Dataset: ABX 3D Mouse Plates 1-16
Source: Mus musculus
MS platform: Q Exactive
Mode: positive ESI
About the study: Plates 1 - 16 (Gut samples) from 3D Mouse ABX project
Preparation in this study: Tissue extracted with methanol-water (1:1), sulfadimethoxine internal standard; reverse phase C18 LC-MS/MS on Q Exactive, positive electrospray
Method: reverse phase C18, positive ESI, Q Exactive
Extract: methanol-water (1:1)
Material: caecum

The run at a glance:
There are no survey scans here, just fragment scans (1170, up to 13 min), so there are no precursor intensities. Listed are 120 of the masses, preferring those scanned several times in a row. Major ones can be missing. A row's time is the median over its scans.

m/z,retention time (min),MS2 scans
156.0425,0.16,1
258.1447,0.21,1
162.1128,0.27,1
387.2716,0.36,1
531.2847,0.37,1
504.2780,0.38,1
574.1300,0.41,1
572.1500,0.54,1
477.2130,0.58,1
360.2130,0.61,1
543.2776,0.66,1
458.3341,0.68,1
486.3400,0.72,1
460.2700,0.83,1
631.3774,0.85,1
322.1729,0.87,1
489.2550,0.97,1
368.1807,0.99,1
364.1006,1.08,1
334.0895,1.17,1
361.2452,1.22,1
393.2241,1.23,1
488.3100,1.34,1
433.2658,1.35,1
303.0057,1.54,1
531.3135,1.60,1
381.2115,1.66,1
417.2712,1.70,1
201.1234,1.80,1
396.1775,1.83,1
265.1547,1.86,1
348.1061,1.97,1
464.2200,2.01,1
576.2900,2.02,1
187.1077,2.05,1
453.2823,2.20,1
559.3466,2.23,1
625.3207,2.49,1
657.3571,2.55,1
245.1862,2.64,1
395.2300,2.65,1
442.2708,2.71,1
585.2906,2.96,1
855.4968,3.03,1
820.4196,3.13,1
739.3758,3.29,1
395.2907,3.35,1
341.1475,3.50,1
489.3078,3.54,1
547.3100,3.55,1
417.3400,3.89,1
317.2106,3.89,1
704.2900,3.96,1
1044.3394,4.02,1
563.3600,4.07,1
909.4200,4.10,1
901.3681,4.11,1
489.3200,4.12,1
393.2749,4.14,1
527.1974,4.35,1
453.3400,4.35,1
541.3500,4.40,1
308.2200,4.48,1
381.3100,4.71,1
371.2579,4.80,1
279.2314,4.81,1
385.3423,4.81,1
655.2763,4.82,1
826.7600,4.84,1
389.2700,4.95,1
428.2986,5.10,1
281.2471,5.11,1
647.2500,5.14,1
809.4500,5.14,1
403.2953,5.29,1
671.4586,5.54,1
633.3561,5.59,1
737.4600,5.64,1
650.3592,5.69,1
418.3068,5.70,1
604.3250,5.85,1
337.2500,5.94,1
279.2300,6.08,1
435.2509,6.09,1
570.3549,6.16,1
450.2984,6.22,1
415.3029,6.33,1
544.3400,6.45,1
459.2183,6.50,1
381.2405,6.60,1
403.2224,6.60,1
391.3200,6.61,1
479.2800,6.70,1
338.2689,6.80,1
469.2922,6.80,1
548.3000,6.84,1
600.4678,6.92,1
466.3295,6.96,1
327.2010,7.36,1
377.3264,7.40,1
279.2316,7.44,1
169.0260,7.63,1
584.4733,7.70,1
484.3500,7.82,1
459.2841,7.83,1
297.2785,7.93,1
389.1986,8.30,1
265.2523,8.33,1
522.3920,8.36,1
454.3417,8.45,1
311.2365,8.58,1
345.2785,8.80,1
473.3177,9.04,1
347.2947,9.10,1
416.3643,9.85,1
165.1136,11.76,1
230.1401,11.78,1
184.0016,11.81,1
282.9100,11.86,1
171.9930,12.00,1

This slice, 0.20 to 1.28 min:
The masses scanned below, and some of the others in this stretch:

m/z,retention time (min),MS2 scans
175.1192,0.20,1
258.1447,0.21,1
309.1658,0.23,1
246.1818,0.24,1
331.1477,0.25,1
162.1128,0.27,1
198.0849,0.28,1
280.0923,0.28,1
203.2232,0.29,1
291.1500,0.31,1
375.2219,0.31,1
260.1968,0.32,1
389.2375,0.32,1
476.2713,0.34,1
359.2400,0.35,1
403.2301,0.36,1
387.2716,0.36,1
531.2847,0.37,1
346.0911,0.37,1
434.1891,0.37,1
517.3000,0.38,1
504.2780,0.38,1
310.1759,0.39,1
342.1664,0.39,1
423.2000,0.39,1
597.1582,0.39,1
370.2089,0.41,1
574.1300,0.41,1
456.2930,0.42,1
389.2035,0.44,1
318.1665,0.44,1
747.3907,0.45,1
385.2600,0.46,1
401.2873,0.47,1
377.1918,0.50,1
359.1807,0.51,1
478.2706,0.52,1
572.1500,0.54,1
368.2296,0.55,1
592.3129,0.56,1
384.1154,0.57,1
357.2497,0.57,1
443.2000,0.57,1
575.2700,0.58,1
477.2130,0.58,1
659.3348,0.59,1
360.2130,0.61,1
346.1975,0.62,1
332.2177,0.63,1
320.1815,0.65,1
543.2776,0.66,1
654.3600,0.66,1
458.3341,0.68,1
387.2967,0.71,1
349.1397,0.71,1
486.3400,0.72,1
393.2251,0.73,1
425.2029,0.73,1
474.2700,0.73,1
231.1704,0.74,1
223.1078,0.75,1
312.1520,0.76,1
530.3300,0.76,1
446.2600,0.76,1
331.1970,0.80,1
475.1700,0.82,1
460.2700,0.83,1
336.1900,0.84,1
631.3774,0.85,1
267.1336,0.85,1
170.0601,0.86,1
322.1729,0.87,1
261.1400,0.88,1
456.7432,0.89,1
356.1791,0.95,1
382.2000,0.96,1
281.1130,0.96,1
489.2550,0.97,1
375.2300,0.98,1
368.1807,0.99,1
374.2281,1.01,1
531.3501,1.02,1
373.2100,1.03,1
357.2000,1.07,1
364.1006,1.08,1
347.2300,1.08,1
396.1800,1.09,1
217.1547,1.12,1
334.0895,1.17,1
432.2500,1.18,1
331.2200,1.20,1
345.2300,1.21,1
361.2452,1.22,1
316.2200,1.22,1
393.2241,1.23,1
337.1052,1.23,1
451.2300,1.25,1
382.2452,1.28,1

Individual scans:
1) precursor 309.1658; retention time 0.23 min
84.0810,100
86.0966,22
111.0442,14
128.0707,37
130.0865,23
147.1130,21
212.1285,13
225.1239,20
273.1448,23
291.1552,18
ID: Formula C12H24N2O7, ion [M+H]+. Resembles fructosyl-lysine (NC(CCCCNCC(=O)C(O)C(O)C(O)CO)C(=O)O) but not peak for peak; possibly an isomer.
Peaks:
m/z 84.0810 C5H10N+
m/z 86.0966 C5H12N+
m/z 111.0442 C6H7O2+
m/z 128.0707 C6H10NO2+
m/z 130.0865 C6H12NO2+
m/z 147.1130 C6H15N2O2+
m/z 212.1285 C11H18NO3+
m/z 225.1239 C11H17N2O3+
m/z 273.1448 C12H21N2O5+
m/z 291.1552 C12H23N2O6+

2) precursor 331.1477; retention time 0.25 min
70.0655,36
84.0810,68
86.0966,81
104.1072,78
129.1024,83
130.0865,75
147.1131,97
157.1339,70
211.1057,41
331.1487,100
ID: Appears at about the same time as scan 1, and the two masses fit one molecule, C12H24N2O7, as [M+H]+ there and [M+Na]+ here. The ion is then C12H24N2NaO7+.
Peaks:
m/z 70.0655 C4H8N+
m/z 84.0810 C5H10N+
m/z 86.0966 C5H12N+
m/z 104.1072 C5H14NO+
m/z 130.0865 C6H12NO2+
m/z 147.1131 C6H15N2O2+
m/z 157.1339 C8H17N2O+
m/z 211.1057 C8H16N2NaO3+
m/z 331.1487 C12H24N2NaO7+ (precursor)

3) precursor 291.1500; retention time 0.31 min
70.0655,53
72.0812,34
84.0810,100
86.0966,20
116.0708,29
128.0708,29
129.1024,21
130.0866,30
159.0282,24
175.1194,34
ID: Small ions: 130.0866 C6H12NO2+, 128.0708 C6H10NO2+, 116.0708 C5H10NO2+, 86.0966 C5H12N+, 84.0810 C5H10N+, 72.0812 C4H10N+, 70.0655 C4H8N+. Often a marker: 86.0966 (leucine or isoleucine immonium), 84.0810 (lysine or pipecolate immonium), 70.0655 (proline immonium); isomers are possible.

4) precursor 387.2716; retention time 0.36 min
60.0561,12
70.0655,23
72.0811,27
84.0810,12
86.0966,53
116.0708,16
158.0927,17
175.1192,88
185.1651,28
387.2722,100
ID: [M+H]+ of C17H34N6O4; a weak lead is isoleucylvalylarginine, CCC(C)C(N)C(=O)NC(C(=O)NC(CCCN=C(N)N)C(=O)O)C(C)C or something close to it. (p = 0.52).
Peaks:
m/z 70.0655 C4H8N+
m/z 72.0811 C4H10N+
m/z 84.0810 C5H10N+
m/z 86.0966 C5H12N+
m/z 116.0708 C5H10NO2+
m/z 158.0927 C6H12N3O2+
m/z 175.1192 C6H15N4O2+
m/z 185.1651 C10H21N2O+
m/z 387.2722 C17H35N6O4+ (precursor)
Structure candidates for C17H34N6O4 [M+H]+, most likely first:
isoleucylvalylarginine, CCC(C)C(N)C(=O)NC(C(=O)NC(CCCN=C(N)N)C(=O)O)C(C)C, p=0.19
leucylvalylarginine, CC(C)CC(N)C(=O)NC(C(=O)NC(CCCNC(=N)N)C(=O)O)C(C)C, p=0.08
valylleucylarginine, CC(C)CC(NC(=O)C(N)C(C)C)C(=O)NC(CCCN=C(N)N)C(=O)O, p=0.05
VIR, CCC(C)C(NC(=O)C(N)C(C)C)C(=O)NC(CCCN=C(N)N)C(=O)O, p=0.05
something else, p=0.63

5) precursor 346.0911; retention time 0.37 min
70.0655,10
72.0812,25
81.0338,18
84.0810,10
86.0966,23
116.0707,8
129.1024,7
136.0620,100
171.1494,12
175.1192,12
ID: Likely formula C11H16N5O6P ([M+H]+, ion C11H17N5O6P+). (p = 0.92). Likely class: Purine nucleotides. A better scan would help confirm this.
Peaks:
m/z 70.0655 C4H8N+
m/z 72.0812 C4H10N+
m/z 81.0338 C5H5O+
m/z 84.0810 C5H10N+
m/z 86.0966 C5H12N+
m/z 116.0707 C5H10NO2+
m/z 136.0620 C5H6N5+
Structure candidates for C11H16N5O6P [M+H]+, most likely first:
COP(=O)(O)OCC1OC(n2cnc3c(N)ncnc32)CC1O, p=0.12
COC1CC(n2cnc3c(N)ncnc32)OC1COP(=O)(O)O, p=0.12
something else, p=0.76

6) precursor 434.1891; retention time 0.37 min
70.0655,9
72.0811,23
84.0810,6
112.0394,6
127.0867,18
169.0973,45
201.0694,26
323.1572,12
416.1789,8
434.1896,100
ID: Likely formula C17H31N5O4S2 ([M+H]+, ion C17H32N5O4S2+). (p = 0.87). Likely class: Carboxylic acids and derivatives.
Peaks:
m/z 70.0655 C4H8N+
m/z 72.0811 C4H10N+
m/z 84.0810 C5H10N+
m/z 112.0394 C5H6NO2+
m/z 127.0867 C6H11N2O+
m/z 169.0973 C8H13N2O2+
m/z 323.1572 C12H27N4O2S2+
m/z 416.1789 C17H30N5O3S2+
m/z 434.1896 C17H32N5O4S2+ (precursor)

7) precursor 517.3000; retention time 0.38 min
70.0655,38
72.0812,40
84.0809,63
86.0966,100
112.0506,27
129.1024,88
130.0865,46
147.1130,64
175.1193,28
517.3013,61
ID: Best ion formula, uncertain: C22H41N6O8+. (p = 0.75).
Peaks:
m/z 70.0655 C4H8N+
m/z 72.0812 C4H10N+
m/z 84.0809 C5H10N+
m/z 86.0966 C5H12N+
m/z 112.0506 C4H6N3O+
m/z 130.0865 C6H12NO2+
m/z 147.1130 C6H15N2O2+
m/z 175.1193 C6H15N4O2+
m/z 517.3013 C22H41N6O8+ (precursor)

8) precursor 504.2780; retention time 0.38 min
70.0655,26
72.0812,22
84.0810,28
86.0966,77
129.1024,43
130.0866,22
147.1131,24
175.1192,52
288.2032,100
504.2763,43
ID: Small ions: 147.1131 C6H15N2O2+, 130.0866 C6H12NO2+, 86.0966 C5H12N+, 84.0810 C5H10N+, 72.0812 C4H10N+, 70.0655 C4H8N+. Often a marker: 86.0966 (leucine or isoleucine immonium), 84.0810 (lysine or pipecolate immonium), 70.0655 (proline immonium); isomers are possible.

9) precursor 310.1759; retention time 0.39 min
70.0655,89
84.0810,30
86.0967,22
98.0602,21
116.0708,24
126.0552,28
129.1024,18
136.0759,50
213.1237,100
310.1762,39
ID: [M+H]+ of C15H23N3O4; probably Pro-Pro-Pro, O=C(O)C1CCCN1C(=O)C1CCCN1C(=O)C1CCCN1 or a near isomer. (p = 0.71).
Peaks:
m/z 70.0655 C4H8N+
m/z 84.0810 C5H10N+
m/z 86.0967 C5H12N+
m/z 98.0602 C5H8NO+
m/z 116.0708 C5H10NO2+
m/z 126.0552 C6H8NO2+
m/z 136.0759 C8H10NO+
m/z 213.1237 C10H17N2O3+
m/z 310.1762 C15H24N3O4+ (precursor)

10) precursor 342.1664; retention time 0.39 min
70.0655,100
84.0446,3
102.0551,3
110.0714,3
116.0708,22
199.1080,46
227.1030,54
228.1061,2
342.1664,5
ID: [M+H]+ of C15H23N3O6; probably Pro-Glu-Pro, O=C(O)CCC(NC(=O)C1CCCN1)C(=O)N1CCCC1C(=O)O or a near isomer. (p = 0.73). Likely class: Polypeptides.
Peaks:
m/z 70.0655 C4H8N+
m/z 116.0708 C5H10NO2+
m/z 199.1080 C9H15N2O3+
m/z 227.1030 C10H15N2O4+
m/z 342.1664 C15H24N3O6+ (precursor)

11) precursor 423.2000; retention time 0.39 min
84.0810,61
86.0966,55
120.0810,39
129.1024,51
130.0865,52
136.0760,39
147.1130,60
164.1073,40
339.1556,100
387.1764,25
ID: Small ions: 164.1073 C10H14NO+, 147.1130 C6H15N2O2+, 136.0760 C8H10NO+, 130.0865 C6H12NO2+, 120.0810 C8H10N+, 86.0966 C5H12N+, 84.0810 C5H10N+. Often a marker: 136.0760 (tyrosine immonium), 120.0810 (phenylalanine immonium), 86.0966 (leucine or isoleucine immonium); isomers are possible.

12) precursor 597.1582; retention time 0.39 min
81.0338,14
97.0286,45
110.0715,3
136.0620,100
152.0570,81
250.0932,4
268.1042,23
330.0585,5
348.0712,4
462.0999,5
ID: [M+H]+ of C20H25N10O10P; a weak lead is Nc1ncnc2c1ncn2C1OC(COP(=O)(O)OC2C(CO)OC(n3cnc4c(N)ncnc43)C2O)C(O)C1O or something close to it. (p = 0.52). Likely class: Purine nucleotides.
Peaks:
m/z 81.0338 C5H5O+
m/z 97.0286 C5H5O2+
m/z 136.0620 C5H6N5+
m/z 152.0570 C5H6N5O+
Structure candidates for C20H25N10O10P [M+H]+, most likely first:
Nc1ncnc2c1ncn2C1OC(COP(=O)(O)OC2C(CO)OC(n3cnc4c(N)ncnc43)C2O)C(O)C1O, p=0.32
Nc1ncnc2c1ncn2C1OC(COP(=O)(O)OC2C(O)C(CO)OC2n2cnc3c(N)ncnc32)C(O)C1O, p=0.10
Nc1ncnc2c1ncn2C1OC(COP(=O)(O)OCC2OC(n3cnc4c(N)ncnc43)C(O)C2O)C(O)C1O, p=0.04
COC1OC(n2cnc3c(N)ncnc32)C(O)C1OP(=O)(O)OCC1OC(n2cnc3c(N)ncnc32)C(O)C1O, p=0.04
something else, p=0.50

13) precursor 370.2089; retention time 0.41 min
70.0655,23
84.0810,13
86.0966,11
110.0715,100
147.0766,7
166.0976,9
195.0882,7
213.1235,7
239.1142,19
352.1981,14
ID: Likely formula C16H27N5O5 ([M+H]+, ion C16H28N5O5+). (p = 0.75).
Peaks:
m/z 70.0655 C4H8N+
m/z 84.0810 C5H10N+
m/z 86.0966 C5H12N+
m/z 110.0715 C5H8N3+
m/z 147.0766 C5H11N2O3+
m/z 166.0976 C8H12N3O+
m/z 195.0882 C8H11N4O2+
m/z 213.1235 C10H17N2O3+
m/z 239.1142 C10H15N4O3+
m/z 352.1981 C16H26N5O4+

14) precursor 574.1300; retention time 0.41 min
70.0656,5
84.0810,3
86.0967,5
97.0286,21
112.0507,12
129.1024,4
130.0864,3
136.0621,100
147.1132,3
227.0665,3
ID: Likely formula C19H24N7O12P ([M+H]+, ion C19H25N7O12P+). (p = 0.98).
Peaks:
m/z 70.0656 C4H8N+
m/z 86.0967 C5H12N+
m/z 97.0286 C5H5O2+
m/z 112.0507 C4H6N3O+
m/z 136.0621 C5H6N5+
Structure candidates for C19H24N7O12P [M+H]+, most likely first:
Nc1ncnc2c1ncn2C1OC(CO)C(OP(=O)(O)OCC2OC(n3ccc(=O)[nH]c3=O)C(O)C2O)C1O, p=0.25
Uridylyladenosine, Nc1ncnc2c1ncn2C1OC(COP(=O)(O)OC2C(CO)OC(n3ccc(=O)[nH]c3=O)C2O)C(O)C1O, p=0.17
something else, p=0.58

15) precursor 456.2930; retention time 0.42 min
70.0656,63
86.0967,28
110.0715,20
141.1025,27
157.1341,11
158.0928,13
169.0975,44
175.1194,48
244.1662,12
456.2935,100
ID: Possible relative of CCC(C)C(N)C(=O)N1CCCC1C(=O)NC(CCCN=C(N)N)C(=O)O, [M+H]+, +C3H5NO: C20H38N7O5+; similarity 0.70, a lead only. Small ions: 169.0975 C8H13N2O2+, 157.1341 C8H17N2O+, 141.1025 C7H13N2O+, 110.0715 C5H8N3+, 86.0967 C5H12N+, 70.0656 C4H8N+. Often a marker: 110.0715 (histidine immonium), 86.0967 (leucine or isoleucine immonium), 70.0656 (proline immonium); isomers are possible.

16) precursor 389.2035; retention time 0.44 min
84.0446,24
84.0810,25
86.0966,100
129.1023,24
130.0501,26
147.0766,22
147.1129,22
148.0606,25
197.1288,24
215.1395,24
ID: Likely formula C16H28N4O7 ([M+H]+, ion C16H29N4O7+). (p = 0.96).
Peaks:
m/z 84.0446 C4H6NO+
m/z 84.0810 C5H10N+
m/z 86.0966 C5H12N+
m/z 130.0501 C5H8NO3+
m/z 147.0766 C5H11N2O3+
m/z 147.1129 C6H15N2O2+
m/z 148.0606 C5H10NO4+
m/z 197.1288 C10H17N2O2+
m/z 215.1395 C10H19N2O3+
Structure candidates for C16H28N4O7 [M+H]+, most likely first:
Ile-Gln-Glu, CCC(C)C(N)C(=O)NC(CCC(N)=O)C(=O)NC(CCC(=O)O)C(=O)O, p=0.17
Leu-Gln-Glu, CC(C)CC(N)C(=O)NC(CCC(N)=O)C(=O)NC(CCC(=O)O)C(=O)O, p=0.11
something else, p=0.72

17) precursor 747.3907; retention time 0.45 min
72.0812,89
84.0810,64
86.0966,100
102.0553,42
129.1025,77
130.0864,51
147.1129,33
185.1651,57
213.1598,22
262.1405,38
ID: [M+H]+ of C31H54N8O13; a weak lead is CC(C)CC(NC(=O)C(N)C(C)C)C(=O)NC(CO)C(=O)NCC(=O)NC(CCC(=O)O)C(=O)NC(CC(=O)O)C(=O)NC(CCCCN)C(=O)O or something close to it. (p = 0.52).
Peaks:
m/z 72.0812 C4H10N+
m/z 84.0810 C5H10N+
m/z 86.0966 C5H12N+
m/z 102.0553 C4H8NO2+
m/z 130.0864 C6H12NO2+
m/z 147.1129 C6H15N2O2+
m/z 185.1651 C10H21N2O+
m/z 213.1598 C11H21N2O2+
Structure candidates for C31H54N8O13 [M+H]+, most likely first:
CC(C)CC(NC(=O)C(N)C(C)C)C(=O)NC(CO)C(=O)NCC(=O)NC(CCC(=O)O)C(=O)NC(CC(=O)O)C(=O)NC(CCCCN)C(=O)O, p=0.33
something else, p=0.67

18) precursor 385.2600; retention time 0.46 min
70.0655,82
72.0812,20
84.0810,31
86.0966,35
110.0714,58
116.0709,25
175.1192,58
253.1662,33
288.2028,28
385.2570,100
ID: Ranked ion formulas (unconfirmed): C22H33N4O2+, score 0.12. Small ions: 116.0709 C5H10NO2+, 110.0714 C5H8N3+, 86.0966 C5H12N+, 84.0810 C5H10N+, 72.0812 C4H10N+, 70.0655 C4H8N+. Often a marker: 110.0714 (histidine immonium), 86.0966 (leucine or isoleucine immonium), 84.0810 (lysine or pipecolate immonium); isomers are possible.

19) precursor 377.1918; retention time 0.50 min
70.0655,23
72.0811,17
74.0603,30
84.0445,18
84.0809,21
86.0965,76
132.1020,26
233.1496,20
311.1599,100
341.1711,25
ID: Best ion formula, uncertain: C16H29N2O8+. (p = 0.72).
Peaks:
m/z 70.0655 C4H8N+
m/z 72.0811 C4H10N+
m/z 74.0603 C3H8NO+
m/z 84.0445 C4H6NO+
m/z 84.0809 C5H10N+
m/z 86.0965 C5H12N+
m/z 132.1020 C6H14NO2+
m/z 233.1496 C10H21N2O4+
m/z 311.1599 C15H23N2O5+
m/z 341.1711 C16H25N2O6+

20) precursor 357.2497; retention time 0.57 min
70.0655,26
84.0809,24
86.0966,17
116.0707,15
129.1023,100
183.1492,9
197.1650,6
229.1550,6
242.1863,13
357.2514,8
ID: [M+H]+ of C17H32N4O4; a weak lead is Lys-Leu-Pro, CC(C)CC(NC(=O)C(N)CCCCN)C(=O)N1CCCC1C(=O)O or something close to it. (p = 0.51). Likely class: Carboxylic acids and derivatives.
Peaks:
m/z 70.0655 C4H8N+
m/z 84.0809 C5H10N+
m/z 86.0966 C5H12N+
m/z 116.0707 C5H10NO2+
m/z 183.1492 C10H19N2O+
m/z 197.1650 C11H21N2O+
m/z 229.1550 C11H21N2O3+
m/z 242.1863 C12H24N3O2+
m/z 357.2514 C17H33N4O4+ (precursor)
Structure candidates for C17H32N4O4 [M+H]+, most likely first:
Lys-Leu-Pro, CC(C)CC(NC(=O)C(N)CCCCN)C(=O)N1CCCC1C(=O)O, p=0.22
Lys-Ile-Pro, CCC(C)C(NC(=O)C(N)CCCCN)C(=O)N1CCCC1C(=O)O, p=0.15
something else, p=0.63

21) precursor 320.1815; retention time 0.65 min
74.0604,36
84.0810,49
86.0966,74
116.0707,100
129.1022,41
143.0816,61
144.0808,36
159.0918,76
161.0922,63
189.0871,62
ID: Likely formula C13H25N3O6 ([M+H]+, ion C13H26N3O6+). (p = 0.87).
Peaks:
m/z 74.0604 C3H8NO+
m/z 84.0810 C5H10N+
m/z 86.0966 C5H12N+
m/z 116.0707 C5H10NO2+
m/z 143.0816 C6H11N2O2+
m/z 144.0808 C10H10N+
m/z 159.0918 C10H11N2+
m/z 161.0922 C6H13N2O3+
m/z 189.0871 C7H13N2O4+
Structure candidates for C13H25N3O6 [M+H]+, most likely first:
Ser-Thr-Ile, CCC(C)C(NC(=O)C(NC(=O)C(N)CO)C(C)O)C(=O)O, p=0.14
Ser-Thr-Leu, CC(C)CC(NC(=O)C(NC(=O)C(N)CO)C(C)O)C(=O)O, p=0.10
something else, p=0.76

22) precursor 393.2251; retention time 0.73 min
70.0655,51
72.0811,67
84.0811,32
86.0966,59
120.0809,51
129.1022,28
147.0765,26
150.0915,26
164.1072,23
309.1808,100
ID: Likely formula C17H32N2O8 ([M+H]+, ion C17H33N2O8+). (p = 0.71).
Peaks:
m/z 70.0655 C4H8N+
m/z 72.0811 C4H10N+
m/z 84.0811 C5H10N+
m/z 86.0966 C5H12N+
m/z 120.0809 C8H10N+
m/z 147.0765 C5H11N2O3+
m/z 150.0915 C9H12NO+
m/z 164.1072 C10H14NO+
m/z 309.1808 C16H25N2O4+

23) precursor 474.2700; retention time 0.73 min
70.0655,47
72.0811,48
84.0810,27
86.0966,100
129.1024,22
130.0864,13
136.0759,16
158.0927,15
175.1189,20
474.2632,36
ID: Small ions: 158.0927 C6H12N3O2+, 136.0759 C8H10NO+, 130.0864 C6H12NO2+, 86.0966 C5H12N+, 84.0810 C5H10N+, 72.0811 C4H10N+, 70.0655 C4H8N+. Often a marker: 136.0759 (tyrosine immonium), 86.0966 (leucine or isoleucine immonium), 84.0810 (lysine or pipecolate immonium); isomers are possible.

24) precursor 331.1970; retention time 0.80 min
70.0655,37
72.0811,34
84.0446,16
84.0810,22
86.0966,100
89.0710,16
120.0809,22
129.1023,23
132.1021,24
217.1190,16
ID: Likely formula C14H26N4O5 ([M+H]+, ion C14H27N4O5+). A better scan would help confirm this. (p = 0.87).
Peaks:
m/z 70.0655 C4H8N+
m/z 72.0811 C4H10N+
m/z 84.0446 C4H6NO+
m/z 84.0810 C5H10N+
m/z 86.0966 C5H12N+
m/z 89.0710 C3H9N2O+
m/z 120.0809 C8H10N+
m/z 132.1021 C6H14NO2+
m/z 217.1190 C9H17N2O4+
Structure candidates for C14H26N4O5 [M+H]+, most likely first:
Ala-Gln-Ile, CCC(C)C(NC(=O)C(CCC(N)=O)NC(=O)C(C)N)C(=O)O, p=0.06
Ala-Gln-Leu, CC(C)CC(NC(=O)C(CCC(N)=O)NC(=O)C(C)N)C(=O)O, p=0.04
something else, p=0.90

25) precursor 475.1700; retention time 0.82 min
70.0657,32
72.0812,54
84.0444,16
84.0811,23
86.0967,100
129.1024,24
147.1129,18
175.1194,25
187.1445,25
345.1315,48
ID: Ranked ion formulas (unconfirmed): C19H28KN6O6+, score 0.22. Small ions: 147.1129 C6H15N2O2+, 86.0967 C5H12N+, 84.0811 C5H10N+, 84.0444 C4H6NO+, 72.0812 C4H10N+, 70.0657 C4H8N+. Often a marker: 86.0967 (leucine or isoleucine immonium), 84.0811 (lysine or pipecolate immonium), 84.0444 (glutamate or glutamine fragment); isomers are possible.

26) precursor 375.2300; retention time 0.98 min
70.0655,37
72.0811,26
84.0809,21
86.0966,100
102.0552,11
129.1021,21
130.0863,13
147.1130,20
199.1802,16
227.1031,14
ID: Small ions: 147.1130 C6H15N2O2+, 102.0552 C4H8NO2+, 86.0966 C5H12N+, 84.0809 C5H10N+, 72.0811 C4H10N+, 70.0655 C4H8N+. Often a marker: 86.0966 (leucine or isoleucine immonium), 84.0809 (lysine or pipecolate immonium), 70.0655 (proline immonium); isomers are possible.

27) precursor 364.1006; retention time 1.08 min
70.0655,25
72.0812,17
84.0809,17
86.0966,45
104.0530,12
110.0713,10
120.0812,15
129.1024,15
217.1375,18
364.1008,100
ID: Small ions: 120.0812 C8H10N+, 110.0713 C5H8N3+, 86.0966 C5H12N+, 84.0809 C5H10N+, 72.0812 C4H10N+, 70.0655 C4H8N+. Often a marker: 120.0812 (phenylalanine immonium), 110.0713 (histidine immonium), 86.0966 (leucine or isoleucine immonium); isomers are possible.

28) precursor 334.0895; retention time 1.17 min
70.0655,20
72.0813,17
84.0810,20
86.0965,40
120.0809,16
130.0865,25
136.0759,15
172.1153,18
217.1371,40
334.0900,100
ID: Small ions: 136.0759 C8H10NO+, 130.0865 C6H12NO2+, 120.0809 C8H10N+, 86.0965 C5H12N+, 84.0810 C5H10N+, 72.0813 C4H10N+, 70.0655 C4H8N+. Often a marker: 136.0759 (tyrosine immonium), 120.0809 (phenylalanine immonium), 86.0965 (leucine or isoleucine immonium); isomers are possible.

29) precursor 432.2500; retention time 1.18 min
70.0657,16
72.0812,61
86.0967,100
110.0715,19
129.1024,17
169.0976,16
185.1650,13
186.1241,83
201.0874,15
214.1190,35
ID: Ranked ion formulas (unconfirmed): C23H34N3O5+, score 0.19. Small ions: 169.0976 C8H13N2O2+, 110.0715 C5H8N3+, 86.0967 C5H12N+, 72.0812 C4H10N+, 70.0657 C4H8N+. Often a marker: 110.0715 (histidine immonium), 86.0967 (leucine or isoleucine immonium), 70.0657 (proline immonium); isomers are possible.

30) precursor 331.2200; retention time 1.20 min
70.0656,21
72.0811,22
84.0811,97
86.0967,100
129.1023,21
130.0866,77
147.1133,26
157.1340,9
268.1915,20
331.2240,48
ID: Small ions: 147.1133 C6H15N2O2+, 130.0866 C6H12NO2+, 86.0967 C5H12N+, 84.0811 C5H10N+, 72.0811 C4H10N+, 70.0656 C4H8N+. Often a marker: 86.0967 (leucine or isoleucine immonium), 84.0811 (lysine or pipecolate immonium), 70.0656 (proline immonium); isomers are possible.

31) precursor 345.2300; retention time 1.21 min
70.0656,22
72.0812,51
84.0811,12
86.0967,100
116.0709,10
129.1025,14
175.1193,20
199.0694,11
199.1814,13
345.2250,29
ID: Small ions: 116.0709 C5H10NO2+, 86.0967 C5H12N+, 84.0811 C5H10N+, 72.0812 C4H10N+, 70.0656 C4H8N+. Often a marker: 86.0967 (leucine or isoleucine immonium), 70.0656 (proline immonium); isomers are possible.

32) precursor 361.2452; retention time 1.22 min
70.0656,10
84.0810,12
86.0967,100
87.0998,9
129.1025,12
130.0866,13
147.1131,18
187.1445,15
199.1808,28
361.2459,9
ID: [M+H]+ of C16H32N4O5; a weak lead is threonylisoleucyllysine, CCC(C)C(NC(=O)C(N)C(C)O)C(=O)NC(CCCCN)C(=O)O or something close to it. (p = 0.51). Likely class: Polypeptides.
Peaks:
m/z 70.0656 C4H8N+
m/z 84.0810 C5H10N+
m/z 86.0967 C5H12N+
m/z 130.0866 C6H12NO2+
m/z 147.1131 C6H15N2O2+
m/z 187.1445 C9H19N2O2+
m/z 199.1808 C11H23N2O+
m/z 361.2459 C16H33N4O5+ (precursor)
Structure candidates for C16H32N4O5 [M+H]+, most likely first:
threonylisoleucyllysine, CCC(C)C(NC(=O)C(N)C(C)O)C(=O)NC(CCCCN)C(=O)O, p=0.08
threonylleucyllysine, CC(C)CC(NC(=O)C(N)C(C)O)C(=O)NC(CCCCN)C(=O)O, p=0.08
something else, p=0.84

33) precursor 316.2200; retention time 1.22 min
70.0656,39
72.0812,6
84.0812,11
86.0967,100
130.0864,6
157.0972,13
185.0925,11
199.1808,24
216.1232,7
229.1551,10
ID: Small ions: 86.0967 C5H12N+, 84.0812 C5H10N+, 72.0812 C4H10N+, 70.0656 C4H8N+. Often a marker: 86.0967 (leucine or isoleucine immonium), 70.0656 (proline immonium); isomers are possible.

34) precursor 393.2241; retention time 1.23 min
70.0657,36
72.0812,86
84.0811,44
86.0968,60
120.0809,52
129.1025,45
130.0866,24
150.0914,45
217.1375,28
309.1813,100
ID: Likely formula C17H32N2O8 ([M+H]+, ion C17H33N2O8+). (p = 0.71).
Peaks:
m/z 70.0657 C4H8N+
m/z 72.0812 C4H10N+
m/z 84.0811 C5H10N+
m/z 86.0968 C5H12N+
m/z 120.0809 C8H10N+
m/z 130.0866 C6H12NO2+
m/z 150.0914 C9H12NO+
m/z 309.1813 C16H25N2O4+

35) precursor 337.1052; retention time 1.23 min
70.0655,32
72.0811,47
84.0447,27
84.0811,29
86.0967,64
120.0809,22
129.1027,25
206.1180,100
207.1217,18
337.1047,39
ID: Small ions: 120.0809 C8H10N+, 86.0967 C5H12N+, 84.0811 C5H10N+, 84.0447 C4H6NO+, 72.0811 C4H10N+, 70.0655 C4H8N+. Often a marker: 120.0809 (phenylalanine immonium), 86.0967 (leucine or isoleucine immonium), 84.0811 (lysine or pipecolate immonium); isomers are possible.

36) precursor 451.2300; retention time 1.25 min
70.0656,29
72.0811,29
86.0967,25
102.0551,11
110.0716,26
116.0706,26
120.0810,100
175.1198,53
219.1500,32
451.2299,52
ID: [M+H]+ of C20H30N6O6; a weak lead is Phe-Arg-Glu, NC(N)=NCCCC(NC(=O)C(N)Cc1ccccc1)C(=O)NC(CCC(=O)O)C(=O)O or something close to it. (p = 0.52).
Peaks:
m/z 70.0656 C4H8N+
m/z 72.0811 C4H10N+
m/z 86.0967 C5H12N+
m/z 102.0551 C4H8NO2+
m/z 110.0716 C5H8N3+
m/z 116.0706 C5H10NO2+
m/z 120.0810 C8H10N+
m/z 175.1198 C6H15N4O2+
m/z 219.1500 C13H19N2O+
m/z 451.2299 C20H31N6O6+ (precursor)

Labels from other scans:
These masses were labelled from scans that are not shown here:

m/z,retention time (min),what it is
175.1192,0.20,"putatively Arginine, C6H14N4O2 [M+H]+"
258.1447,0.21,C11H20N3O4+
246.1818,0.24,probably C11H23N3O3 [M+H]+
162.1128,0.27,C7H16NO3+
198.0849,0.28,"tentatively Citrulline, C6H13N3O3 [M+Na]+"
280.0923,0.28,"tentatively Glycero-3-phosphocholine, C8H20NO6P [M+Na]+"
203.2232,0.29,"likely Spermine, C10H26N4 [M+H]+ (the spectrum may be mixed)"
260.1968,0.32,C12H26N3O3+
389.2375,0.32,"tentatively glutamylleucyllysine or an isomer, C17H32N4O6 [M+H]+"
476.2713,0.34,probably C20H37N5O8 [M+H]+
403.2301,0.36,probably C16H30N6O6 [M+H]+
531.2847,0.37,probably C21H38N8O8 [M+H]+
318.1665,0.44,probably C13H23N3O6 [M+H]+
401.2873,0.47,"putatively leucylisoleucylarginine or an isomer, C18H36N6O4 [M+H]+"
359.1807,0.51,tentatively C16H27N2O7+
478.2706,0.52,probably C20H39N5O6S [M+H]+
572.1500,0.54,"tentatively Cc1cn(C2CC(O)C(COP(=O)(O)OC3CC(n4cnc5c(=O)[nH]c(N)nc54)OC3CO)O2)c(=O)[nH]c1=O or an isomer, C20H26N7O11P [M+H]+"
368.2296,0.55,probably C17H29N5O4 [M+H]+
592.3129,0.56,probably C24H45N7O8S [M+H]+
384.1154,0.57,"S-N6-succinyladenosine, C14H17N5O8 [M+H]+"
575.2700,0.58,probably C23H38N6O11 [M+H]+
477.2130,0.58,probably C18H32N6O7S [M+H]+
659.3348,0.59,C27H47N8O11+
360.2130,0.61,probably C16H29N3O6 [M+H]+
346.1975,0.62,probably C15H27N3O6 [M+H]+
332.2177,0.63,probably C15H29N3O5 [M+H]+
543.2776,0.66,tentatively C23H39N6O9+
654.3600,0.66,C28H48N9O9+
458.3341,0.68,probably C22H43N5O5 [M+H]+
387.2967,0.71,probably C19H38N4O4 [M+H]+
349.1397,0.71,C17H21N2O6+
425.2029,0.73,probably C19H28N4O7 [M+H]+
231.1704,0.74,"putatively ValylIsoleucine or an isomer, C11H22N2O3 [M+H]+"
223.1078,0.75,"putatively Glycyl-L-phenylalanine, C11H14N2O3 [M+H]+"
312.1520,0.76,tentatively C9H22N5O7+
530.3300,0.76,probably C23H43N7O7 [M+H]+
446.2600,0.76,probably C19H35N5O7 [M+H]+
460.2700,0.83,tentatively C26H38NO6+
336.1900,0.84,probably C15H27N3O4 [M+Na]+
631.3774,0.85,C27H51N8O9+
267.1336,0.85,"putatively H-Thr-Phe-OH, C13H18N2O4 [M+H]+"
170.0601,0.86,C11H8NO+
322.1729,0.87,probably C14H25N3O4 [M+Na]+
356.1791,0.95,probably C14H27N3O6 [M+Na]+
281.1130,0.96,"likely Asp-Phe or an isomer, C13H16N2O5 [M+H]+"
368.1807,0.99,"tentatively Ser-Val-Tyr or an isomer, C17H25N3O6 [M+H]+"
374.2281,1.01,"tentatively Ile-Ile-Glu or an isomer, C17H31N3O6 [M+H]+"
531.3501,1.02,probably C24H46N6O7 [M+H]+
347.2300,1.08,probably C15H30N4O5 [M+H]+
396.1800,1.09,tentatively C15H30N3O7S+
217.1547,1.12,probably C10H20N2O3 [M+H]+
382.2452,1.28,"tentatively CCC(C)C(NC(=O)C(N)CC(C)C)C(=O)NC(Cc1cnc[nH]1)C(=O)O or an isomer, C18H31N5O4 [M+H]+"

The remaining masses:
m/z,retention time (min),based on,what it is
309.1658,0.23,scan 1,"tentatively fructosyl-lysine or an isomer, C12H24N2O7 [M+H]+"
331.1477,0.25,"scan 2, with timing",probably [M+Na]+ of the molecule that gives 309.1658 (tentatively fructosyl-lysine or an isomer)
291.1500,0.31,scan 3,unlabelled
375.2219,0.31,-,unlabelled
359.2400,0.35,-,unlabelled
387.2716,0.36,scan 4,"tentatively isoleucylvalylarginine or an isomer, C17H34N6O4 [M+H]+"
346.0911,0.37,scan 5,probably C11H16N5O6P [M+H]+
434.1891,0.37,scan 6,probably C17H31N5O4S2 [M+H]+
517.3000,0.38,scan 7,tentatively C22H41N6O8+
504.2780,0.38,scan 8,unlabelled
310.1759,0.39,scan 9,"likely Pro-Pro-Pro or an isomer, C15H23N3O4 [M+H]+"
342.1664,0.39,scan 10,"likely Pro-Glu-Pro or an isomer, C15H23N3O6 [M+H]+"
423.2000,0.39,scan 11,unlabelled
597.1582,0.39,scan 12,"tentatively Nc1ncnc2c1ncn2C1OC(COP(=O)(O)OC2C(CO)OC(n3cnc4c(N)ncnc43)C2O)C(O)C1O or an isomer, C20H25N10O10P [M+H]+"
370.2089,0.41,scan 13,probably C16H27N5O5 [M+H]+
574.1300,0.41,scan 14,probably C19H24N7O12P [M+H]+
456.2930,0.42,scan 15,unlabelled
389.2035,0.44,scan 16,probably C16H28N4O7 [M+H]+
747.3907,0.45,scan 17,"tentatively CC(C)CC(NC(=O)C(N)C(C)C)C(=O)NC(CO)C(=O)NCC(=O)NC(CCC(=O)O)C(=O)NC(CC(=O)O)C(=O)NC(CCCCN)C(=O)O or an isomer, C31H54N8O13 [M+H]+"
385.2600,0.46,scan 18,unlabelled
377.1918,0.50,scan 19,tentatively C16H29N2O8+
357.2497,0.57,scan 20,"tentatively Lys-Leu-Pro or an isomer, C17H32N4O4 [M+H]+"
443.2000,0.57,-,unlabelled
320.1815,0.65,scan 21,probably C13H25N3O6 [M+H]+
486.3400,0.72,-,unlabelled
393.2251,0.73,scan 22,probably C17H32N2O8 [M+H]+
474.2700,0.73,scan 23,unlabelled
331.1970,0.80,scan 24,probably C14H26N4O5 [M+H]+
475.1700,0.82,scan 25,unlabelled
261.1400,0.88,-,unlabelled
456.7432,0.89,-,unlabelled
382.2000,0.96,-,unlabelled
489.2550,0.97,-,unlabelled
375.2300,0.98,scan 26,unlabelled
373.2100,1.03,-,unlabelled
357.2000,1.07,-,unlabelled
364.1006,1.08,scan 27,unlabelled
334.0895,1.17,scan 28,unlabelled
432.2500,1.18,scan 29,unlabelled
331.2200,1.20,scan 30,unlabelled
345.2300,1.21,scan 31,unlabelled
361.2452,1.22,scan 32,"tentatively threonylisoleucyllysine or an isomer, C16H32N4O5 [M+H]+"
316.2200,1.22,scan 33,unlabelled
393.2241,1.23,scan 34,probably C17H32N2O8 [M+H]+
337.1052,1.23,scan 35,unlabelled
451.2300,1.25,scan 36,"tentatively Phe-Arg-Glu or an isomer, C20H30N6O6 [M+H]+"

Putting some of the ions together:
- At 0.23 min, 2 masses probably come from one molecule, tentatively fructosyl-lysine or an isomer (C12H24N2O7): 309.1658 [M+H]+ and 331.1477 [M+Na]+.